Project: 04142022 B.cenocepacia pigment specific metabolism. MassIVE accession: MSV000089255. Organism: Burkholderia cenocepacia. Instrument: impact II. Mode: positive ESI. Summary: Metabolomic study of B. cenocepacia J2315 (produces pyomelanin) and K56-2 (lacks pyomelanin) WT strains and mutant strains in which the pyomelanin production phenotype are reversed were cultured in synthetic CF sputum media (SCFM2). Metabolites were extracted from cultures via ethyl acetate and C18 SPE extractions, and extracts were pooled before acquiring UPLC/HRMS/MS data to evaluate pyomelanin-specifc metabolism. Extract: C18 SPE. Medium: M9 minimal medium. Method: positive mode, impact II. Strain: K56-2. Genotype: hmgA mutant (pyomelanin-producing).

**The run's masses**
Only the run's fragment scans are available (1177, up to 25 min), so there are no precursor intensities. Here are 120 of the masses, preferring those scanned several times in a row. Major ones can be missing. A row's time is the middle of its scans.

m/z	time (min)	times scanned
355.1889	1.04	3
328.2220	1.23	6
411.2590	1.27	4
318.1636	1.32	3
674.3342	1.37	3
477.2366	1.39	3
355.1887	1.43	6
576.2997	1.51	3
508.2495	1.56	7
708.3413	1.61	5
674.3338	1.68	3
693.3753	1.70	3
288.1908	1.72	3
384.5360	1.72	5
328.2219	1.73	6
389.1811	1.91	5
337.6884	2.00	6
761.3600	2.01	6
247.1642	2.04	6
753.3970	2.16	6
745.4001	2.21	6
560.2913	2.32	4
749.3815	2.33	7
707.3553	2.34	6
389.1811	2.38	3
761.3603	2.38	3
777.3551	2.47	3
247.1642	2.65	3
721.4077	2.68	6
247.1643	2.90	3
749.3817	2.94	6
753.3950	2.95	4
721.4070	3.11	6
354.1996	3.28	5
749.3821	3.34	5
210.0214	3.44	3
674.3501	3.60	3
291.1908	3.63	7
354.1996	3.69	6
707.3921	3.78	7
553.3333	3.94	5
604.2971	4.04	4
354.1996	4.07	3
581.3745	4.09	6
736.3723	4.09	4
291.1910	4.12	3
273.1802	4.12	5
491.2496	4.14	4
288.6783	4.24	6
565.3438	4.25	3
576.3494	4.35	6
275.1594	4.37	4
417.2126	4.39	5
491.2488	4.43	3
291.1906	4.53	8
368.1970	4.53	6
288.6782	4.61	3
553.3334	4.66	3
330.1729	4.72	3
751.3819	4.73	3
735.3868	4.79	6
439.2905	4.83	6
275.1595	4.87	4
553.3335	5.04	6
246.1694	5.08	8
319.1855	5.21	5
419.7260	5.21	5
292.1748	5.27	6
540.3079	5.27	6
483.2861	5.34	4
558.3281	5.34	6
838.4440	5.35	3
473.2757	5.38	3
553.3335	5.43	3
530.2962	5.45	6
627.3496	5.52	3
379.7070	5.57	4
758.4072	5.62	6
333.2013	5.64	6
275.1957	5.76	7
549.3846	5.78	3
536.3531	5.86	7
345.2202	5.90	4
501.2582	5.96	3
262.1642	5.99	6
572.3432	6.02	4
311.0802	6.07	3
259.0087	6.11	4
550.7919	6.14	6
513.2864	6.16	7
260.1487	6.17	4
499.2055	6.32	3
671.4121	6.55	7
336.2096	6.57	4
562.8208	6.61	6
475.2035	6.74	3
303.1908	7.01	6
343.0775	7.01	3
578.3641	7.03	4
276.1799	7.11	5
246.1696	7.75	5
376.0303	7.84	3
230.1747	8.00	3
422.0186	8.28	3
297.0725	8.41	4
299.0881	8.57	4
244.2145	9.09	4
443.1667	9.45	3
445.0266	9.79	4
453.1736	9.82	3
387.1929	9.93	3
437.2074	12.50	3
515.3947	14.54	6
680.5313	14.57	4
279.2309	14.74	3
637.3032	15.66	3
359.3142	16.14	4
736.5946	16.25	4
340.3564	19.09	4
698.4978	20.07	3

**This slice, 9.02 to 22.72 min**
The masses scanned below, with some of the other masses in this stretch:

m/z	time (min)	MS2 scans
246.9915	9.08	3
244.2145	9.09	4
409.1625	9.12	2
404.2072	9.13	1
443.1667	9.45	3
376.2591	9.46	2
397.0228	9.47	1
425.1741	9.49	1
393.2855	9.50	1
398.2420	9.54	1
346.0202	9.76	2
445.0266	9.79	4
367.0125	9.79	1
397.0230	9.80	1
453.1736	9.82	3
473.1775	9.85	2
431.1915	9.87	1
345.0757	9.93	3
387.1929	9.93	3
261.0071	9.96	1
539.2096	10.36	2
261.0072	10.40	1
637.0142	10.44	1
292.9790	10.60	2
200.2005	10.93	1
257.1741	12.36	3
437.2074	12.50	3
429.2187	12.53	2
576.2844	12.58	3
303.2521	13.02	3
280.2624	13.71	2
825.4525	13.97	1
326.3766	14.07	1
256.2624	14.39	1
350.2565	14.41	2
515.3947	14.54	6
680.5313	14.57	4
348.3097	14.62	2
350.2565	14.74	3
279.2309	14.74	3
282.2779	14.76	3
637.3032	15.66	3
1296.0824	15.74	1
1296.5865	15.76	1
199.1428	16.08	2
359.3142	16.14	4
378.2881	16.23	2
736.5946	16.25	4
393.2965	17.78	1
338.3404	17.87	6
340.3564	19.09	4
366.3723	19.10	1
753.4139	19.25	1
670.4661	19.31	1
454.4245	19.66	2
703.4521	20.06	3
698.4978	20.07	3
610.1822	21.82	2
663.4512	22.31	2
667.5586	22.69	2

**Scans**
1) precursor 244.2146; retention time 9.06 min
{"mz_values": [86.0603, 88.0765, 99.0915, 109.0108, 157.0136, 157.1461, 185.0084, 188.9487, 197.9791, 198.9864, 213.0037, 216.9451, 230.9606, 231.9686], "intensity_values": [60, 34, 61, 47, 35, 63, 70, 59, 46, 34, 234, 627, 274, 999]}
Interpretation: Low-mass fragments fit 99.0915 C5H11N2+.

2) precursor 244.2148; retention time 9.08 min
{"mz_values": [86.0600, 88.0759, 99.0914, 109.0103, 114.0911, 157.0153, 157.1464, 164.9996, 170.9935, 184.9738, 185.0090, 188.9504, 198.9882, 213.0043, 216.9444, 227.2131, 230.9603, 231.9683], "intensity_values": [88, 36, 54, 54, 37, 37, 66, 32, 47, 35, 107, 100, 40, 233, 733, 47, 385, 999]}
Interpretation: Low-mass fragments fit 99.0914 C5H11N2+.

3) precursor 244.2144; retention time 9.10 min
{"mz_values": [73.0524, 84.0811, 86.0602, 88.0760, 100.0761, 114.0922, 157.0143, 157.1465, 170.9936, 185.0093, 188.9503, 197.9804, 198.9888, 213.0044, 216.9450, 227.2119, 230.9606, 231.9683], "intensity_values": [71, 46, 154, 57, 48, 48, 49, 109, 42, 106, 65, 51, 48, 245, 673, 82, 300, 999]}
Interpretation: No annotation.

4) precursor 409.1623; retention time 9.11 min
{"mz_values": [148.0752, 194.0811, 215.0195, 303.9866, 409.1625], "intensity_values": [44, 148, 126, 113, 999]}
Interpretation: Ion formula C22H26NaO6+; adduct and structure open. Another ion of the same compound would help confirm this.

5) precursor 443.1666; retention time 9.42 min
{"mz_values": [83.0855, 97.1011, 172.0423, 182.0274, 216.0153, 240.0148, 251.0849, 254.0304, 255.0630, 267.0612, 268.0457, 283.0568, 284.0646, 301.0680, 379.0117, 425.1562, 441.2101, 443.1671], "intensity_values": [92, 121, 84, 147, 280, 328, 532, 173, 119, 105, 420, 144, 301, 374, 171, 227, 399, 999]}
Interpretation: Losses from the precursor: H2O to 425.1562. Low-mass fragments fit 97.1011 C7H13+, 83.0855 C6H11+.

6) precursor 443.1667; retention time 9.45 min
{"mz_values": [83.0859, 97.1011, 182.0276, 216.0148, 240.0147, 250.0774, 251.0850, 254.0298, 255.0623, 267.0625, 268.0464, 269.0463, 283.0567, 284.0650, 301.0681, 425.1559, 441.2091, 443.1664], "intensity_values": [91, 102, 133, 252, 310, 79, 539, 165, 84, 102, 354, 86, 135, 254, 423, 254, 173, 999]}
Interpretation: Losses from the precursor: H2O to 425.1559. Low-mass fragments fit 97.1011 C7H13+, 83.0859 C6H11+.

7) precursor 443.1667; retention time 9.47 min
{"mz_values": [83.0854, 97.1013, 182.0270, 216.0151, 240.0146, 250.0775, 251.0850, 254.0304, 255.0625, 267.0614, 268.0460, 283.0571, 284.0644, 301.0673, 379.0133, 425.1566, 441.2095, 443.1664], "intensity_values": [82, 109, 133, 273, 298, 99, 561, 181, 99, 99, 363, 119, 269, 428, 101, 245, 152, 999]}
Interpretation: Losses from the precursor: H2O to 425.1566. Low-mass fragments fit 97.1013 C7H13+, 83.0854 C6H11+.

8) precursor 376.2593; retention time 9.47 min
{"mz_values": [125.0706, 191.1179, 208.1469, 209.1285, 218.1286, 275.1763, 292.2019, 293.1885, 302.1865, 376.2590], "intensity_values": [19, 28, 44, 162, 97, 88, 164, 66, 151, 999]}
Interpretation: Likely CC(C)(C)C(=O)Nc1cc(NC(=O)C(C)(C)C)cc(NC(=O)C(C)(C)C)c1 (C21H33N3O3, [M+H]+). (p = 0.70). Class: Benzene and substituted derivatives.
Assigned peaks:
  125.0706 = C6H9N2O+
  191.1179 = C11H15N2O+
  209.1285 = C11H17N2O2+
  218.1286 = C12H16N3O+
  275.1763 = C16H23N2O2+ from *c1cc(NC(=O)C(C)(C)C)cc(NC(=O)C(C)(C)C)c1
  292.2019 = C16H26N3O2+ from *Nc1cc(NC(=O)C(C)(C)C)cc(NC(=O)C(C)(C)C)c1
  302.1865 = C17H24N3O2+
  376.2590 = C21H34N3O3+ (precursor)
Ranked candidates for C21H33N3O3 [M+H]+:
  CC(C)(C)C(=O)Nc1cc(NC(=O)C(C)(C)C)cc(NC(=O)C(C)(C)C)c1: 0.70
  none of these: 0.30

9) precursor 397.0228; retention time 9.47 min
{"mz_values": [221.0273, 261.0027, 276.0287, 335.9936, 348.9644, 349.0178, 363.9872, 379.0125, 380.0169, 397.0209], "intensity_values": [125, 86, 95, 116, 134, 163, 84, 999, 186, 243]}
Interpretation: Tentative formulas, best first: C16H13O10S+, score 0.19. Losses from the precursor: H2O to 379.0125.

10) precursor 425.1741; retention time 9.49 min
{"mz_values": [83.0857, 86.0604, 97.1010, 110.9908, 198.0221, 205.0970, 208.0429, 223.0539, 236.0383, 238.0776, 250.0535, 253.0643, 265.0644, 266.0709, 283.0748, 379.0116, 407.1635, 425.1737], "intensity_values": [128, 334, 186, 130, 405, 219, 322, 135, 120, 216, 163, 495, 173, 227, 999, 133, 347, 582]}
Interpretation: Tentative formulas, best first: C20H29N2O6S+, score 0.25. Losses from the precursor: H2O to 407.1635. Low-mass fragments fit 97.1010 C7H13+, 86.0604 C4H8NO+, 83.0857 C6H11+.

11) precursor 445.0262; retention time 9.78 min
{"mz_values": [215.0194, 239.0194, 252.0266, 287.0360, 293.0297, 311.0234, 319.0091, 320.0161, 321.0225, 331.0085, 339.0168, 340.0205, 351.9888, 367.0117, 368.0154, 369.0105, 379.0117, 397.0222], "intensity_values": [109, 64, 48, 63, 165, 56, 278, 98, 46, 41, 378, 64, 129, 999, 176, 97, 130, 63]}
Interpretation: Tentative formulas, best first: C18H13N4O6S2+, score 0.25.

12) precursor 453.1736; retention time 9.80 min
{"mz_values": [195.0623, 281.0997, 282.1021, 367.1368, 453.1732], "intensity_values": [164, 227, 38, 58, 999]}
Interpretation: Tentatively CC1CC(=O)OC(C)CC(=O)OC(C)CC(=O)OC(C)CC(=O)OC(C)CC(=O)O1 (C20H30O10, [M+Na]+). (p = 0.51). Class: Carboxylic acids and derivatives.
Assigned peaks:
  195.0623 = C8H12NaO4+
  281.0997 = C12H18NaO6+
  453.1732 = C20H30NaO10+ (precursor)
Ranked candidates for C20H30O10 [M+Na]+:
  CC1CC(=O)OC(C)CC(=O)OC(C)CC(=O)OC(C)CC(=O)OC(C)CC(=O)O1: 0.51
  CCC1OC(=O)C(CC)OC(=O)C(CC)OC(=O)C(CC)OC(=O)C(CC)OC1=O: 0.04
  none of these: 0.45

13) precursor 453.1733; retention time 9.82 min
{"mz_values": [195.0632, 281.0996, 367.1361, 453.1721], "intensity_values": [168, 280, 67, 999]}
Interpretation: Tentatively CC1CC(=O)OC(C)CC(=O)OC(C)CC(=O)OC(C)CC(=O)OC(C)CC(=O)O1 (C20H30O10, [M+Na]+). (p = 0.51). Class: Carboxylic acids and derivatives.
Assigned peaks:
  195.0632 = C8H12NaO4+
  281.0996 = C12H18NaO6+
  367.1361 = C16H24NaO8+
  453.1721 = C20H30NaO10+ (precursor)
Ranked candidates for C20H30O10 [M+Na]+:
  CC1CC(=O)OC(C)CC(=O)OC(C)CC(=O)OC(C)CC(=O)OC(C)CC(=O)O1: 0.51
  CCC1OC(=O)C(CC)OC(=O)C(CC)OC(=O)C(CC)OC(=O)C(CC)OC1=O: 0.04
  none of these: 0.45

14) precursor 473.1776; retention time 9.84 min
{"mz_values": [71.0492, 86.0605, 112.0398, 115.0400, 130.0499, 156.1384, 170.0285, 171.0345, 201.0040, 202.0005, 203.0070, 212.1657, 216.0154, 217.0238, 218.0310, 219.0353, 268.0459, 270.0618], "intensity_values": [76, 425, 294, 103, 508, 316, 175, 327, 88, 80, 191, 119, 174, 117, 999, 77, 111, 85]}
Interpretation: Low-mass fragments fit 156.1384 C9H18NO+, 130.0499 C5H8NO3+, 112.0398 C5H6NO2+, 86.0605 C4H8NO+, 71.0492 C4H7O+.

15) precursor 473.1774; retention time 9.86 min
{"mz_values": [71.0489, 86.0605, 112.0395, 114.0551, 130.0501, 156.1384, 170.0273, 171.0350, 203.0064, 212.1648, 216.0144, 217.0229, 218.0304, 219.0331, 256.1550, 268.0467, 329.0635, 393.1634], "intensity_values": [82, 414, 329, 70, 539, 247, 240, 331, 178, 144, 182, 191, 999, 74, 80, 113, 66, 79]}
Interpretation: Low-mass fragments fit 156.1384 C9H18NO+, 130.0501 C5H8NO3+, 114.0551 C5H8NO2+, 112.0395 C5H6NO2+, 86.0605 C4H8NO+.

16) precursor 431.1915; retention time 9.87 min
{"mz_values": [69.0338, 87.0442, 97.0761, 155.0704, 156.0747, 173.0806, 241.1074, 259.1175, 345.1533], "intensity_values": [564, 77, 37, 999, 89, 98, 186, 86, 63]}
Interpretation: Elutes with scan 12, and together they fit one molecule, C20H30O10, as [M+Na]+ there and [M+H]+ here. Tentatively CC1CC(=O)OC(C)CC(=O)OC(C)CC(=O)OC(C)CC(=O)OC(C)CC(=O)O1 (C20H30O10, [M+H]+). (p = 0.56). Class: Carboxylic acids and derivatives.
Assigned peaks:
  69.0338 = C4H5O+
  87.0442 = C4H7O2+
  155.0704 = C8H11O3+
  173.0806 = C8H13O4+
  241.1074 = C12H17O5+
  259.1175 = C12H19O6+
  345.1533 = C16H25O8+
Ranked candidates for C20H30O10 [M+H]+:
  CC1CC(=O)OC(C)CC(=O)OC(C)CC(=O)OC(C)CC(=O)OC(C)CC(=O)O1: 0.56
  none of these: 0.44

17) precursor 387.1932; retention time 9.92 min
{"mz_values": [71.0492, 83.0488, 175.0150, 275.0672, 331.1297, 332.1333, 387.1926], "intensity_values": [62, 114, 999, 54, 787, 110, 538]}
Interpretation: Tentative composition C21H27N2O5+.

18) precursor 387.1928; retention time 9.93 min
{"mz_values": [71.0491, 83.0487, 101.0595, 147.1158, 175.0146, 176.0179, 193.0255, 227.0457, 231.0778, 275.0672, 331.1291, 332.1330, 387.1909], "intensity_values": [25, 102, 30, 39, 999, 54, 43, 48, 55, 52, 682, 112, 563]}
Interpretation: Tentative composition C21H27N2O5+. A better scan would help confirm this. (p = 0.72).
Assigned peaks:
  83.0487 = C5H7O+
  227.0457 = C12H7N2O3+
  275.0672 = C13H11N2O5+
  331.1291 = C17H19N2O5+
  387.1909 = C21H27N2O5+ (precursor)

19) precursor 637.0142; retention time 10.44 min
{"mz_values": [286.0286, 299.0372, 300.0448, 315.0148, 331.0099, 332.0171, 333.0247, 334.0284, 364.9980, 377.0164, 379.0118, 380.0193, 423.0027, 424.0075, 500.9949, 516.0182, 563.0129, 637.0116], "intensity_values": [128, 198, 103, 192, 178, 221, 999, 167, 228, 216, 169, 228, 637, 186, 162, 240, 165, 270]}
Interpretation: Tentative formulas, best first: C22H21O18S2+, score 0.85. Top candidate: [M+H]+ of C22H20O18S2. If C22H21O18S2+: fragment formulas: 563.0129 C20H19O15S2+, 379.0118 C16H11O9S+, 299.0372 C16H11O4S+. Losses from the precursor: C2H2O3 to 563.0129.

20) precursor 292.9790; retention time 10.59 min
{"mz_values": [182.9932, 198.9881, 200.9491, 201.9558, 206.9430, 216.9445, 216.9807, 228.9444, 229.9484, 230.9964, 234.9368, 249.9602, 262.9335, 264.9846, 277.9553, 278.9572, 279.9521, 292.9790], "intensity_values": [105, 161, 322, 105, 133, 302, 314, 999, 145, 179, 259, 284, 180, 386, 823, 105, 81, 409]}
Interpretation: Likely inorganic or metal-containing ion. (p = 0.80)

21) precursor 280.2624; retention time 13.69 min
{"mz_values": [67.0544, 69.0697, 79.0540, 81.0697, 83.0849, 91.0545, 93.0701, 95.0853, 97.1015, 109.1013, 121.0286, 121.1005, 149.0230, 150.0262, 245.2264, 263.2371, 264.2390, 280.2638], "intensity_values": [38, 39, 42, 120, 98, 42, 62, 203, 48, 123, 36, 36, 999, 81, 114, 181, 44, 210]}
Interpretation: Ion formula C18H34NO+; adduct and structure open. Much of the strong signal is not assigned to this ion.

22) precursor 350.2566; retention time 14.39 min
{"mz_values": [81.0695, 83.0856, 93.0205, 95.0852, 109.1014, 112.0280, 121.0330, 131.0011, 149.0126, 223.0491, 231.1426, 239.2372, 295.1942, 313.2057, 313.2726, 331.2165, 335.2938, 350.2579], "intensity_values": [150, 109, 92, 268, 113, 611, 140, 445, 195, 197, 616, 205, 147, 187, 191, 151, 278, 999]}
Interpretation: Low-mass fragments fit 109.1014 C8H13+, 95.0852 C7H11+, 83.0856 C6H11+, 81.0695 C6H9+.

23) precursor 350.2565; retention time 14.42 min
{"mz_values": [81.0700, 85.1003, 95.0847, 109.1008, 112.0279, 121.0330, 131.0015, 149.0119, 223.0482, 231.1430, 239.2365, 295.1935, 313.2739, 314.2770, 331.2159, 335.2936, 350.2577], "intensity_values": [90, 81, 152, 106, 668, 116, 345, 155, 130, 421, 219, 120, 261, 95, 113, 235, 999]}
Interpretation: Low-mass fragments fit 109.1008 C8H13+, 95.0847 C7H11+, 85.1003 C6H13+, 81.0700 C6H9+.

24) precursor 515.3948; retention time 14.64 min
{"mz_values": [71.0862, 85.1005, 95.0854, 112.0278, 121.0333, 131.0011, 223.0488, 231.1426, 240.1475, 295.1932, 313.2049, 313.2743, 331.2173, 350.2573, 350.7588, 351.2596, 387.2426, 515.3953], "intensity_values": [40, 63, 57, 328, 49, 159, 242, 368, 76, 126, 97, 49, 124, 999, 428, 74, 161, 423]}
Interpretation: Low-mass fragments fit 95.0854 C7H11+, 85.1005 C6H13+.

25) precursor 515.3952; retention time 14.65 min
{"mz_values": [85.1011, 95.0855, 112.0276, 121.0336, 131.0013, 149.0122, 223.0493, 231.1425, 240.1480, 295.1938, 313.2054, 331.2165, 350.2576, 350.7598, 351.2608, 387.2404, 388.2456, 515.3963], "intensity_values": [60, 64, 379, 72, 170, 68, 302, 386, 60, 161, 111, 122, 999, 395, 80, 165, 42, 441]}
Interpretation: Low-mass fragments fit 95.0855 C7H11+, 85.1011 C6H13+.

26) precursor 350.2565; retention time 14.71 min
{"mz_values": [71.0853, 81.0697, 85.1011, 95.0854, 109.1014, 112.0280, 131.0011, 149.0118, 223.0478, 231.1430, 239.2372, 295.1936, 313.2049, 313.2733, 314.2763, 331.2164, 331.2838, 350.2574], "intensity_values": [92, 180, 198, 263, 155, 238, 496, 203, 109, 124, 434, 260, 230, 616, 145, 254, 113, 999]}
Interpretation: Low-mass fragments fit 109.1014 C8H13+, 95.0854 C7H11+, 85.1011 C6H13+, 81.0697 C6H9+, 71.0853 C5H11+.

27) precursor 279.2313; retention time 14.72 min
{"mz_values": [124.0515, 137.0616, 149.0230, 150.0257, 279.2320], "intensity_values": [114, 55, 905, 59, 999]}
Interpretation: Tentative composition C18H31O2+. A better scan would help confirm this.

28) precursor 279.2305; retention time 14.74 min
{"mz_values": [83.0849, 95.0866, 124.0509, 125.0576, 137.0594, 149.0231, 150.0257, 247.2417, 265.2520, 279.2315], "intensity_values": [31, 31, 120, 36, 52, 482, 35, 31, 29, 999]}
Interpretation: Tentative composition C18H31O2+. A better scan would help confirm this.

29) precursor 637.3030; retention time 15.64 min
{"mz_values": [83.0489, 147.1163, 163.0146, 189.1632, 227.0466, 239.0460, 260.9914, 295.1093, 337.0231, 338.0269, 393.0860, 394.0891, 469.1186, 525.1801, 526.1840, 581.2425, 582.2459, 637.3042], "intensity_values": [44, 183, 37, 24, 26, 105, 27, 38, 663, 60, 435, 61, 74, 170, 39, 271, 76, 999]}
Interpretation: Tentative composition C33H51O8P2+. (p = 0.58).
Assigned peaks:
  83.0489 = C5H7O+
  147.1163 = C11H15+
  163.0146 = C5H8O4P+
  239.0460 = C11H12O4P+
  260.9914 = C5H11O8P2+
  295.1093 = C15H20O4P+
  337.0231 = C11H15O8P2+
  393.0860 = C15H23O8P2+
  469.1186 = C21H27O8P2+
  525.1801 = C25H35O8P2+
  581.2425 = C29H43O8P2+
  637.3042 = C33H51O8P2+ (precursor)
Ranked candidates for C33H50O8P2 [M+H]+:
  CC(C)(C)c1ccc(OP2(=O)OCC3(CO2)COP(=O)(Oc2ccc(C(C)(C)C)cc2C(C)(C)C)OC3)c(C(C)(C)C)c1: 0.47
  none of these: 0.53

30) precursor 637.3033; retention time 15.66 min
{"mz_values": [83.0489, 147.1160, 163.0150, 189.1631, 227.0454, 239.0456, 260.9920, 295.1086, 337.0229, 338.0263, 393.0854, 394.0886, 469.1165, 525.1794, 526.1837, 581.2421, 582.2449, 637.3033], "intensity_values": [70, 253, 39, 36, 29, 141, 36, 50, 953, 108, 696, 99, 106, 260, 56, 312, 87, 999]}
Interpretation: Tentative composition C33H51O8P2+. (p = 0.58).
Assigned peaks:
  83.0489 = C5H7O+
  147.1160 = C11H15+
  163.0150 = C5H8O4P+
  239.0456 = C11H12O4P+
  295.1086 = C15H20O4P+
  337.0229 = C11H15O8P2+
  393.0854 = C15H23O8P2+
  469.1165 = C21H27O8P2+
  525.1794 = C25H35O8P2+
  581.2421 = C29H43O8P2+
  637.3033 = C33H51O8P2+ (precursor)
Ranked candidates for C33H50O8P2 [M+H]+:
  CC(C)(C)c1ccc(OP2(=O)OCC3(CO2)COP(=O)(Oc2ccc(C(C)(C)C)cc2C(C)(C)C)OC3)c(C(C)(C)C)c1: 0.47
  none of these: 0.53

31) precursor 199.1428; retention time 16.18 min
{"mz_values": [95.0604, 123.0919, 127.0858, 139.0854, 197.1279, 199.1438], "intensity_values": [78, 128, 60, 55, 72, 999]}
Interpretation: Ion C10H19N2O2+, likely [M+H]+ of C10H18N2O2; structure open. (p = 0.73).
Assigned peaks:
  95.0604 = C5H7N2+
  123.0919 = C7H11N2+
  127.0858 = C6H11N2O+
  199.1438 = C10H19N2O2+ (precursor)

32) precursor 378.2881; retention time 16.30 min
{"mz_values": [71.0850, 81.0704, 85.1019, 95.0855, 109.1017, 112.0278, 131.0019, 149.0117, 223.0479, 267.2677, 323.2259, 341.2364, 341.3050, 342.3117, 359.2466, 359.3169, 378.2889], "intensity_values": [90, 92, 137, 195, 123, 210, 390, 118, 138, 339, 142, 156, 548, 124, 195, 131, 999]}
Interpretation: Losses from the precursor: HCl to 342.3117. Low-mass fragments fit 109.1017 C8H13+, 95.0855 C7H11+, 85.1019 C6H13+, 81.0704 C6H9+, 71.0850 C5H11+.

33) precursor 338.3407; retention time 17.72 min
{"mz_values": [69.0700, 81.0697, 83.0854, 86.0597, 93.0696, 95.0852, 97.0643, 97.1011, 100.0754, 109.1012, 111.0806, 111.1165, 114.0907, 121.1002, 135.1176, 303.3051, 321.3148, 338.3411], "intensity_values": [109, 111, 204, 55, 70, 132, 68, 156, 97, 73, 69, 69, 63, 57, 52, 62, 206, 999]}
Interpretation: Ion C22H44NO+, likely [M+H]+ of C22H43NO; structure open. (p = 0.95). Class: Fatty Acyls.
Assigned peaks:
  69.0700 = C5H9+
  81.0697 = C6H9+
  83.0854 = C6H11+
  86.0597 = C4H8NO+
  93.0696 = C7H9+
  95.0852 = C7H11+
  97.0643 = C6H9O+
  97.1011 = C7H13+
  100.0754 = C5H10NO+
  109.1012 = C8H13+
  111.0806 = C7H11O+
  111.1165 = C8H15+
  114.0907 = C6H12NO+
  121.1002 = C9H13+
  135.1176 = C10H15+
  303.3051 = C22H39+
  321.3148 = C22H41O+
  338.3411 = C22H44NO+ (precursor)

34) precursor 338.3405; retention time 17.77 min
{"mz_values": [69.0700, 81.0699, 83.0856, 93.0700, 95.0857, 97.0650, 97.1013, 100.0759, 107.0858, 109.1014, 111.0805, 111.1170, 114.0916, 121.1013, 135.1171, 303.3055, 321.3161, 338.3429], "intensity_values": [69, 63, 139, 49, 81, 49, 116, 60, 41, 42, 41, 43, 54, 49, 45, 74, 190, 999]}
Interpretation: Ion C22H44NO+, likely [M+H]+ of C22H43NO; structure open. (p = 0.96). Class: Fatty Acyls.
Assigned peaks:
  69.0700 = C5H9+
  81.0699 = C6H9+
  83.0856 = C6H11+
  93.0700 = C7H9+
  95.0857 = C7H11+
  97.0650 = C6H9O+
  97.1013 = C7H13+
  100.0759 = C5H10NO+
  107.0858 = C8H11+
  109.1014 = C8H13+
  111.0805 = C7H11O+
  111.1170 = C8H15+
  114.0916 = C6H12NO+
  121.1013 = C9H13+
  135.1171 = C10H15+
  303.3055 = C22H39+
  321.3161 = C22H41O+
  338.3429 = C22H44NO+ (precursor)

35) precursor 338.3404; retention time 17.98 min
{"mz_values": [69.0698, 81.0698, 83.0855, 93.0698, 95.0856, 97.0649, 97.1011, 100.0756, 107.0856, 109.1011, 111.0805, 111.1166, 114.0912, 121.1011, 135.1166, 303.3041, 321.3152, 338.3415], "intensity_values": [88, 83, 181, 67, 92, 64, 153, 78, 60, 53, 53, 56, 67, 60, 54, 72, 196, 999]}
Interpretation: Ion C22H44NO+, likely [M+H]+ of C22H43NO; structure open. (p = 0.96). Class: Fatty Acyls.
Assigned peaks:
  69.0698 = C5H9+
  81.0698 = C6H9+
  83.0855 = C6H11+
  93.0698 = C7H9+
  95.0856 = C7H11+
  97.0649 = C6H9O+
  97.1011 = C7H13+
  100.0756 = C5H10NO+
  107.0856 = C8H11+
  109.1011 = C8H13+
  111.0805 = C7H11O+
  111.1166 = C8H15+
  114.0912 = C6H12NO+
  121.1011 = C9H13+
  135.1166 = C10H15+
  303.3041 = C22H39+
  321.3152 = C22H41O+
  338.3415 = C22H44NO+ (precursor)

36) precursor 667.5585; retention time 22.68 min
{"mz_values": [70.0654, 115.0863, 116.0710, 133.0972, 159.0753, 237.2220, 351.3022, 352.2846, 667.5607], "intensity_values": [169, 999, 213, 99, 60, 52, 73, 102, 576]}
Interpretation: Tentative composition C39H75N2O6+. (p = 0.88). Class: Carboxylic acids and derivatives.
Assigned peaks:
  70.0654 = C4H8N+
  115.0863 = C5H11N2O+
  116.0710 = C5H10NO2+
  133.0972 = C5H13N2O2+
  159.0753 = C6H11N2O3+
  237.2220 = C16H29O+
  352.2846 = C21H38NO3+
  667.5607 = C39H75N2O6+ (precursor)

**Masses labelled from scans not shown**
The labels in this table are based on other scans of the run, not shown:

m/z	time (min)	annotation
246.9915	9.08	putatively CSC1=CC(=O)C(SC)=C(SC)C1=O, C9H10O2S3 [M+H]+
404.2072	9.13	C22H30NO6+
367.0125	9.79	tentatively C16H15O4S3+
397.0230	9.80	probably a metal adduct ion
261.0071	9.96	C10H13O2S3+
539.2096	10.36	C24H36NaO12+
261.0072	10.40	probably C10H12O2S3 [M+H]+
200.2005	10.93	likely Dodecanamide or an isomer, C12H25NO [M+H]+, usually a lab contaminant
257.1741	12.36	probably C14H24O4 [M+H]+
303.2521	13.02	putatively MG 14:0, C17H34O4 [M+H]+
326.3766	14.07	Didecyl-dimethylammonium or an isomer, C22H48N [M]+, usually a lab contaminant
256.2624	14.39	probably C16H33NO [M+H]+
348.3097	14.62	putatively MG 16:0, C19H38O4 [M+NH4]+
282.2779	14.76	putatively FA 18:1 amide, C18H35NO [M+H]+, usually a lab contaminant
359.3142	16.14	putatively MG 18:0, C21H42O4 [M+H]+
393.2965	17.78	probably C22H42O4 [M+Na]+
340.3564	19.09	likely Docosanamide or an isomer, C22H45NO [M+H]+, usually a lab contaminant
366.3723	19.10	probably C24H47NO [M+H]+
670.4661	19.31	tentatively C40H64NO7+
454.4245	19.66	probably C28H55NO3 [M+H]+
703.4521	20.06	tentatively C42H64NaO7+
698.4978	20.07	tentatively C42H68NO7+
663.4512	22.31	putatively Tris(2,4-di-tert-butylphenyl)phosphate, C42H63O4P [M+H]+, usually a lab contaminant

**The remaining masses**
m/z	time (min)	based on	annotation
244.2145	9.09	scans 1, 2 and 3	unknown
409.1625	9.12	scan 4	probably C22H26NaO6+
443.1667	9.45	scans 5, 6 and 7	unknown
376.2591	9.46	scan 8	likely CC(C)(C)C(=O)Nc1cc(NC(=O)C(C)(C)C)cc(NC(=O)C(C)(C)C)c1, C21H33N3O3 [M+H]+, usually a lab contaminant
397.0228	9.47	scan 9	unknown
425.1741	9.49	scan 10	unknown
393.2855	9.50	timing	probably [M+NH4]+ of the molecule that gives 376.2591 (C21H33N3O3), usually a lab contaminant
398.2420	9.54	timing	probably [M+Na]+ of the molecule that gives 376.2591 (C21H33N3O3), usually a lab contaminant
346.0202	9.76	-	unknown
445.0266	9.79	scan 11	unknown
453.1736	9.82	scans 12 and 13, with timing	probably [M+Na]+ of the molecule that gives 431.1915 (C20H30O10), usually a lab contaminant
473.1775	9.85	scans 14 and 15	unknown
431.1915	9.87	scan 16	tentatively CC1CC(=O)OC(C)CC(=O)OC(C)CC(=O)OC(C)CC(=O)OC(C)CC(=O)O1, C20H30O10 [M+H]+, usually a lab contaminant
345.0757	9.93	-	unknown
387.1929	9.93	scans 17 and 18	tentatively C21H27N2O5+
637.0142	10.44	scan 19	unknown
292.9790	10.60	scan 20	probably an inorganic or metal-containing ion
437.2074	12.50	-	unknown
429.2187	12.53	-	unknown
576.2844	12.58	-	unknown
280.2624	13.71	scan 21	probably C18H34NO+ (the spectrum may be mixed)
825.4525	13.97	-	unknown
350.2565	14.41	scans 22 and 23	unknown
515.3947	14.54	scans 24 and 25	unknown
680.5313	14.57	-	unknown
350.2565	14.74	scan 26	unknown
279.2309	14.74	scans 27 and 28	tentatively C18H31O2+
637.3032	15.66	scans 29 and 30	tentatively C33H51O8P2+
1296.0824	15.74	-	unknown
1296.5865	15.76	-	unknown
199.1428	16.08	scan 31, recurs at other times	probably C10H18N2O2 [M+H]+ (perhaps background, or a peak's tail)
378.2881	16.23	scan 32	unknown
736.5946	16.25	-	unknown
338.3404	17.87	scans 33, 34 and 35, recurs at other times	probably C22H43NO [M+H]+ (perhaps background, or a peak's tail)
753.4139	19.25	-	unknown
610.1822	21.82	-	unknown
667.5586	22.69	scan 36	tentatively C39H75N2O6+

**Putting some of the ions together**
- At 9.46 min, 3 masses probably come from one molecule, likely CC(C)(C)C(=O)Nc1cc(NC(=O)C(C)(C)C)cc(NC(=O)C(C)(C)C)c1 (C21H33N3O3), usually a lab contaminant: 376.2591 [M+H]+, 398.2420 [M+Na]+ and 393.2855 [M+NH4]+.
- At 9.87 min, 2 masses probably come from one molecule, tentatively CC1CC(=O)OC(C)CC(=O)OC(C)CC(=O)OC(C)CC(=O)OC(C)CC(=O)O1 (C20H30O10), usually a lab contaminant: 431.1915 [M+H]+ and 453.1736 [M+Na]+.